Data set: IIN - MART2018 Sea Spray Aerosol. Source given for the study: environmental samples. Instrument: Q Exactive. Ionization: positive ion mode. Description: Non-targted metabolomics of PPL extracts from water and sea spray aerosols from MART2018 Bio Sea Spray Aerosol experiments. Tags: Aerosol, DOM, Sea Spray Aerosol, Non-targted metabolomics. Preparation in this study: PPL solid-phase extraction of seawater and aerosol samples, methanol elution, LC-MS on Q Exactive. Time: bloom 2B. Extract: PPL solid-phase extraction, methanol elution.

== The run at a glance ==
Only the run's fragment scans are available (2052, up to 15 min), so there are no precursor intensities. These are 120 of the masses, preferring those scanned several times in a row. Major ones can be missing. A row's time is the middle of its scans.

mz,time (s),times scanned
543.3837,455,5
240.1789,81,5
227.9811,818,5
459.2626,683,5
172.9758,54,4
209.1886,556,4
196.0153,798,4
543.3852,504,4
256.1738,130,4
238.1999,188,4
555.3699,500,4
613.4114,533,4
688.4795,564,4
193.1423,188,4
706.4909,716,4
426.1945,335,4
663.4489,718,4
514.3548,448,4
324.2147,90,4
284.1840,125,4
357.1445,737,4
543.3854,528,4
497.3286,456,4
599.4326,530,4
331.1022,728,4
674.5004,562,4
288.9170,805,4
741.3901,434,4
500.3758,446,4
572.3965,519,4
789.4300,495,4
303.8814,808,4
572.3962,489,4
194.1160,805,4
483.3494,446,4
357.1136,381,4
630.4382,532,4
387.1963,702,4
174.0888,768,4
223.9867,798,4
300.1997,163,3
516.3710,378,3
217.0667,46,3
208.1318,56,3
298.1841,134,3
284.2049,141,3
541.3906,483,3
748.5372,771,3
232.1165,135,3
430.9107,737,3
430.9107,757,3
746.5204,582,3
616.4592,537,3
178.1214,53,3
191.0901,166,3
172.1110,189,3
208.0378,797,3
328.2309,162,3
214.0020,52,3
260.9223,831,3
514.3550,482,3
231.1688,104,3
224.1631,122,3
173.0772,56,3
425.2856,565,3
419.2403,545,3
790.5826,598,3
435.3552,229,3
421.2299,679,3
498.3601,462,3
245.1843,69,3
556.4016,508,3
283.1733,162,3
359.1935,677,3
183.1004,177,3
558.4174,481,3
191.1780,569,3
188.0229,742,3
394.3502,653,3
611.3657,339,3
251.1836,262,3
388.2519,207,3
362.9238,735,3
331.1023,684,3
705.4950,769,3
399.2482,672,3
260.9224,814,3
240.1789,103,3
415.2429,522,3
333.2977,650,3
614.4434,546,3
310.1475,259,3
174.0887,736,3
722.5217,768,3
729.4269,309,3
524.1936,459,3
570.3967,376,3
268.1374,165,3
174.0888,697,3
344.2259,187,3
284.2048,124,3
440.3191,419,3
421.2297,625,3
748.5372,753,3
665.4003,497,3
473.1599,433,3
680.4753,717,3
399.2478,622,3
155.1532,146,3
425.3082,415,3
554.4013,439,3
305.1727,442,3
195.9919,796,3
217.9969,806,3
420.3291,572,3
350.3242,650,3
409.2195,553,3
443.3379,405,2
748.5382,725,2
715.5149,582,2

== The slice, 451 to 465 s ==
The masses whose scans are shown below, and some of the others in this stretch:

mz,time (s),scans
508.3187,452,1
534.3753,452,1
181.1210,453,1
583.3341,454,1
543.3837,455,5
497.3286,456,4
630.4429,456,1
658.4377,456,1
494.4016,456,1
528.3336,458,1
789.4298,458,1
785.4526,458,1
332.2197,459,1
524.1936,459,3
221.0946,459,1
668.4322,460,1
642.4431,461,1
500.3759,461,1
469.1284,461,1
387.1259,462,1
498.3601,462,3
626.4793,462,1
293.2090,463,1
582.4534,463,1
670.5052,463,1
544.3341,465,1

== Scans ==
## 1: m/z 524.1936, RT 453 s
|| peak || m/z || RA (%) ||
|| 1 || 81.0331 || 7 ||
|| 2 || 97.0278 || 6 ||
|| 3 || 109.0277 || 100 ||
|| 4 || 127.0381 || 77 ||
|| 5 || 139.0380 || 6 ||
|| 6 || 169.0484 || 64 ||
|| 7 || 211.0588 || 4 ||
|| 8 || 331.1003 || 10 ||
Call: Tentatively CC(=O)OCC(COC(C)=O)OC1OC(COC(C)=O)C(OC(C)=O)C(OC(C)=O)C1OC(C)=O or a related isomer (C21H30O14, [M+NH4]+). Class: Carboxylic acids and derivatives.
Peak formulas, by exact mass: 331.1003 C14H19O9+; 211.0588 C10H11O5+; 169.0484 C8H9O4+; 139.0380 C7H7O3+; 127.0381 C6H7O3+; 109.0277 C6H5O2+; 97.0278 C5H5O2+; 81.0331 C5H5O+
Structure candidates for C21H30O14 [M+NH4]+, most likely first: 0.24 CC(=O)OCC(COC(C)=O)OC1OC(COC(C)=O)C(OC(C)=O)C(OC(C)=O)C1OC(C)=O; 0.12 CC(=O)OCC(COC1OC(COC(C)=O)C(OC(C)=O)C(OC(C)=O)C1OC(C)=O)OC(C)=O; 0.64 not listed

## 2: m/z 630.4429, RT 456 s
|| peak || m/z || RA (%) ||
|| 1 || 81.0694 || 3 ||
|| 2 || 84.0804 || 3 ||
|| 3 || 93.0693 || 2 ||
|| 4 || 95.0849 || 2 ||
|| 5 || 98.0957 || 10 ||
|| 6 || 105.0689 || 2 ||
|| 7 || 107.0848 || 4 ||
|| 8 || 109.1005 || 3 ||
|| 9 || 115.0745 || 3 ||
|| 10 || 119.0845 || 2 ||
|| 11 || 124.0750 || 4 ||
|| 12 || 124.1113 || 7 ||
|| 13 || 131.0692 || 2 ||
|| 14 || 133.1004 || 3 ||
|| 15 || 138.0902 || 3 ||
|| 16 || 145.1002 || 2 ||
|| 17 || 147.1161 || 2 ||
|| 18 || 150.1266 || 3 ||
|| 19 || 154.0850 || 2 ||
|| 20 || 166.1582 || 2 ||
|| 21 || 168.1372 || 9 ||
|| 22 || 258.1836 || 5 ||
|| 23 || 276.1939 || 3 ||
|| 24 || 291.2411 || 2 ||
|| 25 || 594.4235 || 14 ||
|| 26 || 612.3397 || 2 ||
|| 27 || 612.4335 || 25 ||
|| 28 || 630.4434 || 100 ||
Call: C36H60N3O6+; most likely C36H59N3O6 as [M+H]+. No structure assigned.
Peak formulas, by exact mass: 630.4434 C36H60N3O6+ (precursor); 612.4335 C36H58N3O5+; 594.4235 C36H56N3O4+; 291.2411 C18H31N2O+; 276.1939 C17H26NO2+; 258.1836 C17H24NO+; 168.1372 C10H18NO+; 166.1582 C11H20N+; 154.0850 C8H12NO2+; 150.1266 C10H16N+; 147.1161 C11H15+; 145.1002 C11H13+; 138.0902 C8H12NO+; 133.1004 C10H13+; 131.0692 C6H11O3+; 124.1113 C8H14N+; 124.0750 C7H10NO+; 119.0845 C9H11+; 115.0745 C6H11O2+; 109.1005 C8H13+; 107.0848 C8H11+; 105.0689 C8H9+; 98.0957 C6H12N+; 95.0849 C7H11+; 93.0693 C7H9+; 84.0804 C5H10N+; 81.0694 C6H9+

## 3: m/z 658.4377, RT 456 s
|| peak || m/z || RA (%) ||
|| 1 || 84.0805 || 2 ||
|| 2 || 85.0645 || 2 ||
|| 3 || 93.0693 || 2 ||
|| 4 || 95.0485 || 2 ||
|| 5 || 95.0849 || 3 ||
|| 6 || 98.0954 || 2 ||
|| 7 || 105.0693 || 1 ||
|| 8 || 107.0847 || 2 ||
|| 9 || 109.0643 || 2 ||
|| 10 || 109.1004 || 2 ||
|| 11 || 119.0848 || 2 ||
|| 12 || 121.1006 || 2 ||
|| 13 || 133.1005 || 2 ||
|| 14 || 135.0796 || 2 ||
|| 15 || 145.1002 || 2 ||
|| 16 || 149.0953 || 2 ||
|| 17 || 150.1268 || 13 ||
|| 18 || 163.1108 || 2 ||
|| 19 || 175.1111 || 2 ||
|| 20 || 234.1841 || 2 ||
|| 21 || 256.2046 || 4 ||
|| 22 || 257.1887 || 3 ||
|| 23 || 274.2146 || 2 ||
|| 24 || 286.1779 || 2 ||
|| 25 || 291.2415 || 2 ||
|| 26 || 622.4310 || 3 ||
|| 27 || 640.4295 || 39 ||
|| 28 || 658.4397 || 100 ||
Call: Best ion formula, uncertain: C37H60N3O7+.
Peak formulas, by exact mass: 658.4397 C37H60N3O7+ (precursor); 640.4295 C37H58N3O6+; 291.2415 C18H31N2O+; 286.1779 C18H24NO2+; 274.2146 C18H28NO+; 257.1887 C18H25O+; 256.2046 C18H26N+; 234.1841 C15H24NO+; 175.1111 C12H15O+; 163.1108 C11H15O+; 150.1268 C10H16N+; 149.0953 C10H13O+; 145.1002 C11H13+; 135.0796 C9H11O+; 121.1006 C9H13+; 119.0848 C9H11+; 109.1004 C8H13+; 109.0643 C7H9O+; 107.0847 C8H11+; 98.0954 C6H12N+; 95.0849 C7H11+; 93.0693 C7H9+; 85.0645 C5H9O+; 84.0805 C5H10N+

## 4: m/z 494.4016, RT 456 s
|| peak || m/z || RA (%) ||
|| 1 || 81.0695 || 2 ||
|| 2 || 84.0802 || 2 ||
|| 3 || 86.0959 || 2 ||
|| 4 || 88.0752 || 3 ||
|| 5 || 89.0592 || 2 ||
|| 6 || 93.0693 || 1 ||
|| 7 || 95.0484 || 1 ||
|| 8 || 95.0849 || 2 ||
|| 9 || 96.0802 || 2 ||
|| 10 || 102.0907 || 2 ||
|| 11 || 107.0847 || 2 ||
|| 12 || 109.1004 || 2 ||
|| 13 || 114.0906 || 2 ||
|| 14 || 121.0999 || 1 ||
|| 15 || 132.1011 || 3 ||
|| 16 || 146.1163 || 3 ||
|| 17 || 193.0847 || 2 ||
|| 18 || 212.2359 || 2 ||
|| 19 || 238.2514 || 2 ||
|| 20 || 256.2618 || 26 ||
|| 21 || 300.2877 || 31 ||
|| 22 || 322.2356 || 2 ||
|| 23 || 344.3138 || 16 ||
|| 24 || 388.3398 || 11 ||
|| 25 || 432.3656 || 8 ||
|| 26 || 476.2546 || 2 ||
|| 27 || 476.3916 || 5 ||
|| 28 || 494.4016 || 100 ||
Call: Best ion formula, uncertain: C26H56NO7+.
Peak formulas, by exact mass: 494.4016 C26H56NO7+ (precursor); 476.3916 C26H54NO6+; 432.3656 C24H50NO5+; 388.3398 C22H46NO4+; 344.3138 C20H42NO3+; 300.2877 C18H38NO2+; 256.2618 C16H34NO+; 238.2514 C16H32N+; 212.2359 C14H30N+; 193.0847 C11H13O3+; 146.1163 C7H16NO2+; 132.1011 C6H14NO2+; 121.0999 C9H13+; 114.0906 C6H12NO+; 109.1004 C8H13+; 107.0847 C8H11+; 102.0907 C5H12NO+; 96.0802 C6H10N+; 95.0849 C7H11+; 95.0484 C6H7O+; 93.0693 C7H9+; 88.0752 C4H10NO+; 86.0959 C5H12N+; 84.0802 C5H10N+; 81.0695 C6H9+

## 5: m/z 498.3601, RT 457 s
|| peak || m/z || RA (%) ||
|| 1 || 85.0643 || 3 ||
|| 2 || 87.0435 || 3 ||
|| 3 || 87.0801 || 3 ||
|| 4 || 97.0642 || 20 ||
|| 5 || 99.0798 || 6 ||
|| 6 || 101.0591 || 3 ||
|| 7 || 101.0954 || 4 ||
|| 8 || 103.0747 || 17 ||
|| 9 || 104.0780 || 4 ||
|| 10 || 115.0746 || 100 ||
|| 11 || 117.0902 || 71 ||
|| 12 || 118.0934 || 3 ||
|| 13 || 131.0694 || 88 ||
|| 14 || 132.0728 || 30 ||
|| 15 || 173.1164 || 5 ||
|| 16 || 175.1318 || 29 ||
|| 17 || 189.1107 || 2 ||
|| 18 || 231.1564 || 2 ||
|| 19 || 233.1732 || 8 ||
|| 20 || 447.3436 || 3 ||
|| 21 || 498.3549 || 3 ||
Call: C24H52NO9+; most likely C24H48O9 as [M+NH4]+. No structure assigned.
Peak formulas, by exact mass: 498.3549 C24H52NO9+ (precursor); 233.1732 C12H25O4+; 175.1318 C9H19O3+; 173.1164 C9H17O3+; 131.0694 C6H11O3+; 117.0902 C6H13O2+; 115.0746 C6H11O2+; 103.0747 C5H11O2+; 101.0954 C6H13O+; 99.0798 C6H11O+; 97.0642 C6H9O+

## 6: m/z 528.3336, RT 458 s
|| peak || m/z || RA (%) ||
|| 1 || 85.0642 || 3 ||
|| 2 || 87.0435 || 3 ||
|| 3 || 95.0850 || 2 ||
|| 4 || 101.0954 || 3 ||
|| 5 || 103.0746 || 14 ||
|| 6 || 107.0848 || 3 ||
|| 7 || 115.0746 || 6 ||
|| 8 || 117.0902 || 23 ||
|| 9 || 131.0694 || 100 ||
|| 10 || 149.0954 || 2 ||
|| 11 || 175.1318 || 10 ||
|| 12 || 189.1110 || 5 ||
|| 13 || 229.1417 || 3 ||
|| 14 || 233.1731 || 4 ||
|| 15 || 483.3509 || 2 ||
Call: C24H50NO11+; most likely C24H46O11 as [M+NH4]+. No structure assigned.
Peak formulas, by exact mass: 233.1731 C12H25O4+; 189.1110 C9H17O4+; 175.1318 C9H19O3+; 131.0694 C6H11O3+; 117.0902 C6H13O2+; 115.0746 C6H11O2+; 103.0746 C5H11O2+

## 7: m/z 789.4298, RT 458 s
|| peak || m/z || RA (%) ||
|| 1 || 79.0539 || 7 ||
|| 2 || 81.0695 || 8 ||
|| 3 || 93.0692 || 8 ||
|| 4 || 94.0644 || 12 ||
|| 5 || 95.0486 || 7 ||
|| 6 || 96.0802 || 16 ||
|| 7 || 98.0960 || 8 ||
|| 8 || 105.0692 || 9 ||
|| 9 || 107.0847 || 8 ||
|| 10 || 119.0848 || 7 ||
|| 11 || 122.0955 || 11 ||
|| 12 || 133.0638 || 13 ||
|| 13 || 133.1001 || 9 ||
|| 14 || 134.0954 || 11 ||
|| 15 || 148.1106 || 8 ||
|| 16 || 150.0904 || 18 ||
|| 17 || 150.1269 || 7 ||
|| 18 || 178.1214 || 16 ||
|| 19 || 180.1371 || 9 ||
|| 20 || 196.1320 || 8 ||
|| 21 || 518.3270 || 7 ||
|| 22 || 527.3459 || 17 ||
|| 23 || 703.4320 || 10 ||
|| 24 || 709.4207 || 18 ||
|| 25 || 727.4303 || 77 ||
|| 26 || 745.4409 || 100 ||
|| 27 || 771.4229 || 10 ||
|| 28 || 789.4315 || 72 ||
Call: Losses from the precursor: CO2 to 745.4409. Small ions: 150.1269 C10H16N+, 150.0904 C9H12NO+, 148.1106 C10H14N+, 134.0954 C9H12N+, 133.1001 C10H13+, 122.0955 C8H12N+, 119.0848 C9H11+, 107.0847 C8H11+, 105.0692 C8H9+, 98.0960 C6H12N+, 96.0802 C6H10N+, 95.0486 C6H7O+, 94.0644 C6H8N+, 93.0692 C7H9+, 81.0695 C6H9+, 79.0539 C6H7+. No formula scored well. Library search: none.

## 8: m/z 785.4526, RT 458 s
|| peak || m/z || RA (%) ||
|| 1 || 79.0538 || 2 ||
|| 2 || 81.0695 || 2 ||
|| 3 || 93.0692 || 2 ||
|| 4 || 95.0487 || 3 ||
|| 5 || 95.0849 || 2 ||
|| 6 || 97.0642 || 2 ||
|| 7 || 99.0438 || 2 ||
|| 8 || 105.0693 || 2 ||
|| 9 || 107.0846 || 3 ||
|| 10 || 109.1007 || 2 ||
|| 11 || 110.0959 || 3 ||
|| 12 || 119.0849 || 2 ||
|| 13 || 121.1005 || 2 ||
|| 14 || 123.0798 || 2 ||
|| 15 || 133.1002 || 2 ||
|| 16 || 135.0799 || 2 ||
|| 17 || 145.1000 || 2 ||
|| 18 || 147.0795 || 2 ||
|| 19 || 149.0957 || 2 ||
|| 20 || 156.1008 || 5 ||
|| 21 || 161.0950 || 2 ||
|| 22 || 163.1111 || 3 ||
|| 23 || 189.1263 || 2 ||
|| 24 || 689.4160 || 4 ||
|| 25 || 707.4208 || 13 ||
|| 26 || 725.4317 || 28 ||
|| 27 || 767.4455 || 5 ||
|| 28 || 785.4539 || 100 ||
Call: Losses from the precursor: C2H4O2 to 725.4317. Small ions: 163.1111 C11H15O+, 156.1008 C8H14NO2+, 145.1000 C11H13+, 135.0799 C9H11O+, 133.1002 C10H13+, 123.0798 C8H11O+, 121.1005 C9H13+, 119.0849 C9H11+, 110.0959 C7H12N+, 109.1007 C8H13+, 107.0846 C8H11+, 105.0693 C8H9+, 99.0438 C5H7O2+, 97.0642 C6H9O+, 95.0849 C7H11+, 95.0487 C6H7O+, 93.0692 C7H9+, 81.0695 C6H9+, 79.0538 C6H7+. No formula scored well. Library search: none.

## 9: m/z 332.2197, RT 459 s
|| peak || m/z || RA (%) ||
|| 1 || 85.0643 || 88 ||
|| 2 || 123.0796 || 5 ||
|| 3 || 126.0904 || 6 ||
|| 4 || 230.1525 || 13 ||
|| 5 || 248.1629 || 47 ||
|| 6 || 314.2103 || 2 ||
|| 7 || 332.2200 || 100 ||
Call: The ion is C20H30NO3+.
Peak formulas, by exact mass: 332.2200 C20H30NO3+ (precursor); 248.1629 C15H22NO2+; 230.1525 C15H20NO+; 126.0904 C7H12NO+; 123.0796 C8H11O+; 85.0643 C5H9O+

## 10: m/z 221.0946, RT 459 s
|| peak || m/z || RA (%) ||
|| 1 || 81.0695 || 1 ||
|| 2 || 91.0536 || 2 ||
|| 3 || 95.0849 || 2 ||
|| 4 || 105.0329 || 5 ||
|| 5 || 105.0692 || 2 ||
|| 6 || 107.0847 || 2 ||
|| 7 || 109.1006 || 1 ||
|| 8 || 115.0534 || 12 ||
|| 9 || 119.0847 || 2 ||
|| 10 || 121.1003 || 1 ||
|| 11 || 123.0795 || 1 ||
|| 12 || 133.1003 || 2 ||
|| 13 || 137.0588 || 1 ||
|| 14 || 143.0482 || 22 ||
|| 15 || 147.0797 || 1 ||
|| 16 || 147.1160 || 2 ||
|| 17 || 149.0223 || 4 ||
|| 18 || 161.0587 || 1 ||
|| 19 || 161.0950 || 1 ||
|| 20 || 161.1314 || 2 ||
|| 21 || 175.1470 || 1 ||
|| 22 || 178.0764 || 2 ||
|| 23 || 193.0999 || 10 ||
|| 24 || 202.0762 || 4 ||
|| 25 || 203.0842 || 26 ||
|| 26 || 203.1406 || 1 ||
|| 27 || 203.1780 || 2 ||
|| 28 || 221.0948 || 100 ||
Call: The ion is C16H13O+.
Peak formulas, by exact mass: 221.0948 C16H13O+ (precursor); 203.0842 C16H11+; 202.0762 C16H10+•; 193.0999 C15H13+; 143.0482 C10H7O+; 115.0534 C9H7+; 105.0692 C8H9+; 105.0329 C7H5O+; 91.0536 C7H7+

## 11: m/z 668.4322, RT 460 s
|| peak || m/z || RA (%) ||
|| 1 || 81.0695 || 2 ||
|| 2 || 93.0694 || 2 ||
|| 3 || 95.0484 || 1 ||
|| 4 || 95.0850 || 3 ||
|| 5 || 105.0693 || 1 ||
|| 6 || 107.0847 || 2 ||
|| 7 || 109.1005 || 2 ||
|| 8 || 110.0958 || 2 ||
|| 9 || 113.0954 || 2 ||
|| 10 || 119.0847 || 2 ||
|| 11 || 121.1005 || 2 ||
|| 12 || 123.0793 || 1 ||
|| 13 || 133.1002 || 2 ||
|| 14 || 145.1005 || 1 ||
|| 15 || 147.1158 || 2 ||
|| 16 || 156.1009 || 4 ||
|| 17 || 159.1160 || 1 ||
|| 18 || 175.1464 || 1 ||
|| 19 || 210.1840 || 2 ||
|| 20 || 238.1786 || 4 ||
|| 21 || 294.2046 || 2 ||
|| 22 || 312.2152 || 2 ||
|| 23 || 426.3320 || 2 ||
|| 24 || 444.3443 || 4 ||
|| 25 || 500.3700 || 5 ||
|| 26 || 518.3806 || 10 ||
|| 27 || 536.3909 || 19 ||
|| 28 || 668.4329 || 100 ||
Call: Best ion formula, uncertain: C36H62NO10+.
Peak formulas, by exact mass: 668.4329 C36H62NO10+ (precursor); 536.3909 C31H54NO6+; 518.3806 C31H52NO5+; 500.3700 C31H50NO4+; 444.3443 C28H46NO3+; 312.2152 C17H30NO4+; 294.2046 C17H28NO3+; 238.1786 C14H24NO2+; 210.1840 C13H24NO+; 175.1464 C13H19+; 159.1160 C12H15+; 156.1009 C8H14NO2+; 147.1158 C11H15+; 145.1005 C11H13+; 133.1002 C10H13+; 123.0793 C8H11O+; 121.1005 C9H13+; 119.0847 C9H11+; 113.0954 C7H13O+; 110.0958 C7H12N+; 109.1005 C8H13+; 107.0847 C8H11+; 105.0693 C8H9+; 95.0850 C7H11+; 95.0484 C6H7O+; 93.0694 C7H9+; 81.0695 C6H9+

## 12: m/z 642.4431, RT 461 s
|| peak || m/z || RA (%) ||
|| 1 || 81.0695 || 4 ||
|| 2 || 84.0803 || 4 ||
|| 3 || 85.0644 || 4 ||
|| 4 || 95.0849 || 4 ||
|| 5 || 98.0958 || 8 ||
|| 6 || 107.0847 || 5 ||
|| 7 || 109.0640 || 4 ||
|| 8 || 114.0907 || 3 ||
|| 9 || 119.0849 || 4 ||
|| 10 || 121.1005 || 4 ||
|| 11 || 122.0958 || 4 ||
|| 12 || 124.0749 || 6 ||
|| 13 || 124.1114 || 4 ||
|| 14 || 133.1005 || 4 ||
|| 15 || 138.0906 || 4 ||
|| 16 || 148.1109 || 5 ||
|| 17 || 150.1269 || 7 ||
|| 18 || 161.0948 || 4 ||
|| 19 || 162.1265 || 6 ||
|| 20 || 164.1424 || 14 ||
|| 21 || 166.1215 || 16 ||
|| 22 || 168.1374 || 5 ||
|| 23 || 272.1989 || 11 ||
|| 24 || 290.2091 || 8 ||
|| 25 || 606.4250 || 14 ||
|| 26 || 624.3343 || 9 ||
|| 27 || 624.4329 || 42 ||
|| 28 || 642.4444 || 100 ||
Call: Best ion formula, uncertain: C37H60N3O6+.
Peak formulas, by exact mass: 642.4444 C37H60N3O6+ (precursor); 624.4329 C37H58N3O5+; 290.2091 C18H28NO2+; 272.1989 C18H26NO+; 168.1374 C10H18NO+; 166.1215 C10H16NO+; 164.1424 C11H18N+; 162.1265 C11H16N+; 161.0948 C11H13O+; 150.1269 C10H16N+; 148.1109 C10H14N+; 138.0906 C8H12NO+; 133.1005 C10H13+; 124.1114 C8H14N+; 124.0749 C7H10NO+; 122.0958 C8H12N+; 121.1005 C9H13+; 119.0849 C9H11+; 114.0907 C6H12NO+; 109.0640 C7H9O+; 107.0847 C8H11+; 98.0958 C6H12N+; 95.0849 C7H11+; 85.0644 C5H9O+; 84.0803 C5H10N+; 81.0695 C6H9+

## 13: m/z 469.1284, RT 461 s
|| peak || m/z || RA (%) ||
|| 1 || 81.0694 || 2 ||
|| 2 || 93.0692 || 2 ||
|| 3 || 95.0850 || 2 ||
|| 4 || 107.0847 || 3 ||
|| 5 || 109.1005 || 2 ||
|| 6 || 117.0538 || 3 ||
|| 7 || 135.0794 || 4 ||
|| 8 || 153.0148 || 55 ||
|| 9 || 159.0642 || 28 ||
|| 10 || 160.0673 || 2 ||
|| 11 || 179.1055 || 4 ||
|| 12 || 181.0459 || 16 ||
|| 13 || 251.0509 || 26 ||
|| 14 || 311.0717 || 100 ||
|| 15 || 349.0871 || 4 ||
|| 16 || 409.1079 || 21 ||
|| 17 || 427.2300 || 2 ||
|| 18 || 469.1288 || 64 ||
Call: C19H26NaO12+; most likely C19H26O12 as [M+Na]+. No structure assigned. Class: Carboxylic acids and derivatives.
Peak formulas, by exact mass: 469.1288 C19H26NaO12+ (precursor); 409.1079 C17H22NaO10+; 311.0717 C12H16NaO8+; 251.0509 C10H12NaO6+; 181.0459 C7H10NaO4+; 179.1055 C11H15O2+; 159.0642 C7H11O4+; 153.0148 C5H6NaO4+

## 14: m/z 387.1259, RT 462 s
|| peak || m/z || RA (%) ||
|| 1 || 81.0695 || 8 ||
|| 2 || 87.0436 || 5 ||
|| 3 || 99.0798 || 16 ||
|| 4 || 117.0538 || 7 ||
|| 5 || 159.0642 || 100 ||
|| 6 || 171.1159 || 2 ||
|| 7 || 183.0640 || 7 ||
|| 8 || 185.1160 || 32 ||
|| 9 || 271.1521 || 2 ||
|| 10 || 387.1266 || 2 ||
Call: Formula only (level 4): C17H22O10, [M+H]+.
Peak formulas, by exact mass: 387.1266 C17H23O10+ (precursor); 185.1160 C10H17O3+; 183.0640 C9H11O4+; 159.0642 C7H11O4+; 117.0538 C5H9O3+; 99.0798 C6H11O+; 87.0436 C4H7O2+; 81.0695 C6H9+

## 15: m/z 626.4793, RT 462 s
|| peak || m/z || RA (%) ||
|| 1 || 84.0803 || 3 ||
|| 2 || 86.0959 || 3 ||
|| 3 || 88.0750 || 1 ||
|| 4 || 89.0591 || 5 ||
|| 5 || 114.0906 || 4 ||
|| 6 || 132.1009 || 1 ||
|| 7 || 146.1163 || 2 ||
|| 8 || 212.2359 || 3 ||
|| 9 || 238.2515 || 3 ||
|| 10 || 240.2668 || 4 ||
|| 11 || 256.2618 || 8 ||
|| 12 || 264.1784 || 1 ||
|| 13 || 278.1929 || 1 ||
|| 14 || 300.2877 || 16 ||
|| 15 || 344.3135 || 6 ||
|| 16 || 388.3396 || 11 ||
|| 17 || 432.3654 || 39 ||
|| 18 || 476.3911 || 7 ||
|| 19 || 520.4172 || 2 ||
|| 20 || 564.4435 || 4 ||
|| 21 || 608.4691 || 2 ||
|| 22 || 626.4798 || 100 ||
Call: Candidate ion formulas, none certain: C32H68NO10+ 0.70. Under C32H68NO10+: peaks explained: 608.4691 C32H66NO9+, 564.4435 C30H62NO8+, 520.4172 C28H58NO7+, 476.3911 C26H54NO6+, 432.3654 C24H50NO5+, 388.3396 C22H46NO4+, 344.3135 C20H42NO3+, 300.2877 C18H38NO2+, 256.2618 C16H34NO+, 240.2668 C16H34N+, 238.2515 C16H32N+, 212.2359 C14H30N+, 146.1163 C7H16NO2+, 114.0906 C6H12NO+, 89.0591 C4H9O2+, 86.0959 C5H12N+, 84.0803 C5H10N+. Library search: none.

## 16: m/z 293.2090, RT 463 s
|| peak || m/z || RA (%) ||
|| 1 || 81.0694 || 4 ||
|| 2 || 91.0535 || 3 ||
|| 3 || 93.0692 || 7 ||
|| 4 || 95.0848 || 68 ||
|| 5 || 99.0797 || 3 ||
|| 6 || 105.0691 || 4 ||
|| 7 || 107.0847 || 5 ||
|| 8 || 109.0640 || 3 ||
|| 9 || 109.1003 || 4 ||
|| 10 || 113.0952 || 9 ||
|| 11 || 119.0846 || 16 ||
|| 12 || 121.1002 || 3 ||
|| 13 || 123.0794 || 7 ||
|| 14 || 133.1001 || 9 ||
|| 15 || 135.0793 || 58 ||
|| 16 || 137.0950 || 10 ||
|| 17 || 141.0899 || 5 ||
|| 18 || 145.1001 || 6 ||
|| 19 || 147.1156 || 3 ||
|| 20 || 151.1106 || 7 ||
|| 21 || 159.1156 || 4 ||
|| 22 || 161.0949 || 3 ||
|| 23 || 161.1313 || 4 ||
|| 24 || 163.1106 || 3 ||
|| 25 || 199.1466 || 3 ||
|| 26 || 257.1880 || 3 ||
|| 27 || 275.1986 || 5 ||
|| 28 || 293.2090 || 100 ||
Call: The ion is C18H29O3+.
Peak formulas, by exact mass: 293.2090 C18H29O3+ (precursor); 275.1986 C18H27O2+; 257.1880 C18H25O+; 163.1106 C11H15O+; 161.1313 C12H17+; 159.1156 C12H15+; 151.1106 C10H15O+; 145.1001 C11H13+; 141.0899 C8H13O2+; 137.0950 C9H13O+; 135.0793 C9H11O+; 133.1001 C10H13+; 123.0794 C8H11O+; 121.1002 C9H13+; 119.0846 C9H11+; 113.0952 C7H13O+; 109.1003 C8H13+; 109.0640 C7H9O+; 107.0847 C8H11+; 105.0691 C8H9+; 99.0797 C6H11O+; 95.0848 C7H11+; 93.0692 C7H9+; 91.0535 C7H7+; 81.0694 C6H9+

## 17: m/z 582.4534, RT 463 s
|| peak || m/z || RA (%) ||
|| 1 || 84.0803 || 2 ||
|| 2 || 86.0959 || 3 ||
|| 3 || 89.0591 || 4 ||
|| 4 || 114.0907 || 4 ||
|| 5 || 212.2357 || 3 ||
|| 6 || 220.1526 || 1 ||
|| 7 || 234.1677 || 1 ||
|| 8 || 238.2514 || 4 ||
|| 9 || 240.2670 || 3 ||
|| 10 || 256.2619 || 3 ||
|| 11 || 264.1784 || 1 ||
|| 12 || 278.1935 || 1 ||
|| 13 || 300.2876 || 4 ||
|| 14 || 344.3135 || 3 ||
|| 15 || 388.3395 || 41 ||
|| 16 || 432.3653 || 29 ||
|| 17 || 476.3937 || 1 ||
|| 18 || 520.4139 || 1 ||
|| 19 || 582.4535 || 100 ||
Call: Best ion formula, uncertain: C30H64NO9+.
Peak formulas, by exact mass: 582.4535 C30H64NO9+ (precursor); 432.3653 C24H50NO5+; 388.3395 C22H46NO4+; 344.3135 C20H42NO3+; 300.2876 C18H38NO2+; 256.2619 C16H34NO+; 240.2670 C16H34N+; 238.2514 C16H32N+; 212.2357 C14H30N+; 114.0907 C6H12NO+; 89.0591 C4H9O2+; 86.0959 C5H12N+; 84.0803 C5H10N+
Structure candidates for C30H63NO9 [M+H]+, most likely first: 0.22 CCCCCCCCCCCCN(CCOCCOCCOCCO)CCOCCOCCOCCOCCO (in silico); 0.78 not listed

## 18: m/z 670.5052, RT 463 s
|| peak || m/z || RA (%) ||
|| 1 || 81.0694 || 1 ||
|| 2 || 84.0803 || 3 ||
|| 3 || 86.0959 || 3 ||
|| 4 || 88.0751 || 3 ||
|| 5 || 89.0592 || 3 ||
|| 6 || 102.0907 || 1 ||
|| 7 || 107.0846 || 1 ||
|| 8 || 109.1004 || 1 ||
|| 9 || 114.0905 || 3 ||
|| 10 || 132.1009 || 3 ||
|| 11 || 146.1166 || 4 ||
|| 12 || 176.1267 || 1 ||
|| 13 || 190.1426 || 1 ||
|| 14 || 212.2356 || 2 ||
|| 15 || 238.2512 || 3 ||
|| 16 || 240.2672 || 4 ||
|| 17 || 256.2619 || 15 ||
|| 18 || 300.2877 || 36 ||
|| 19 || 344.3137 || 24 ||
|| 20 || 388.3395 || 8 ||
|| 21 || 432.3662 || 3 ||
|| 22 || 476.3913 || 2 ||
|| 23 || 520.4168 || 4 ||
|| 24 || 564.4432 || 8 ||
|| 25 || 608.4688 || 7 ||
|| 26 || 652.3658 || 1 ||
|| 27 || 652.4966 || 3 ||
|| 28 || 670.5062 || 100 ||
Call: C34H72NO11+; most likely C34H71NO11 as [M+H]+. No structure assigned.
Peak formulas, by exact mass: 670.5062 C34H72NO11+ (precursor); 652.4966 C34H70NO10+; 608.4688 C32H66NO9+; 564.4432 C30H62NO8+; 520.4168 C28H58NO7+; 476.3913 C26H54NO6+; 432.3662 C24H50NO5+; 388.3395 C22H46NO4+; 344.3137 C20H42NO3+; 300.2877 C18H38NO2+; 256.2619 C16H34NO+; 240.2672 C16H34N+; 238.2512 C16H32N+; 212.2356 C14H30N+; 146.1166 C7H16NO2+; 132.1009 C6H14NO2+; 114.0905 C6H12NO+; 89.0592 C4H9O2+; 88.0751 C4H10NO+; 86.0959 C5H12N+; 84.0803 C5H10N+
Structure candidates for C34H71NO11 [M+H]+, most likely first: 0.09 CCCCCCCCCCCCN(CCOCCO)CCOCCOCCOCCOCCOCCOCCOCCOCCO (in silico); 0.08 CCCCCCCCCCCCN(CCOCCOCCO)CCOCCOCCOCCOCCOCCOCCOCCO (in silico); 0.83 not listed

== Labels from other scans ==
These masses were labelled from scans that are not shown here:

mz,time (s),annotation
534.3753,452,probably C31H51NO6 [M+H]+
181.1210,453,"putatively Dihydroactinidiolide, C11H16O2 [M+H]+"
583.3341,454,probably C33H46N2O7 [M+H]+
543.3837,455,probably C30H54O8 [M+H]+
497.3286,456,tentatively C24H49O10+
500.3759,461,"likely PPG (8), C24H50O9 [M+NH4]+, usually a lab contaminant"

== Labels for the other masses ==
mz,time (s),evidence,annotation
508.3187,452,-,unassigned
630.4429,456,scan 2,probably C36H59N3O6 [M+H]+
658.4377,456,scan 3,tentatively C37H60N3O7+
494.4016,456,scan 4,tentatively C26H56NO7+
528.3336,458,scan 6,probably C24H46O11 [M+NH4]+
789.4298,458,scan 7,unassigned
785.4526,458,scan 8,unassigned
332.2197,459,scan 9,C20H30NO3+
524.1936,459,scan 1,"tentatively CC(=O)OCC(COC(C)=O)OC1OC(COC(C)=O)C(OC(C)=O)C(OC(C)=O)C1OC(C)=O or an isomer, C21H30O14 [M+NH4]+"
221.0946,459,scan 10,C16H13O+
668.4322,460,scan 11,tentatively C36H62NO10+
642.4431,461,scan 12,tentatively C37H60N3O6+
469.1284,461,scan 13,probably C19H26O12 [M+Na]+
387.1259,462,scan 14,probably C17H22O10 [M+H]+
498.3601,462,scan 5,probably C24H48O9 [M+NH4]+
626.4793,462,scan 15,unassigned
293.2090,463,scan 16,C18H29O3+
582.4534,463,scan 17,tentatively C30H64NO9+
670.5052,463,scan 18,probably C34H71NO11 [M+H]+
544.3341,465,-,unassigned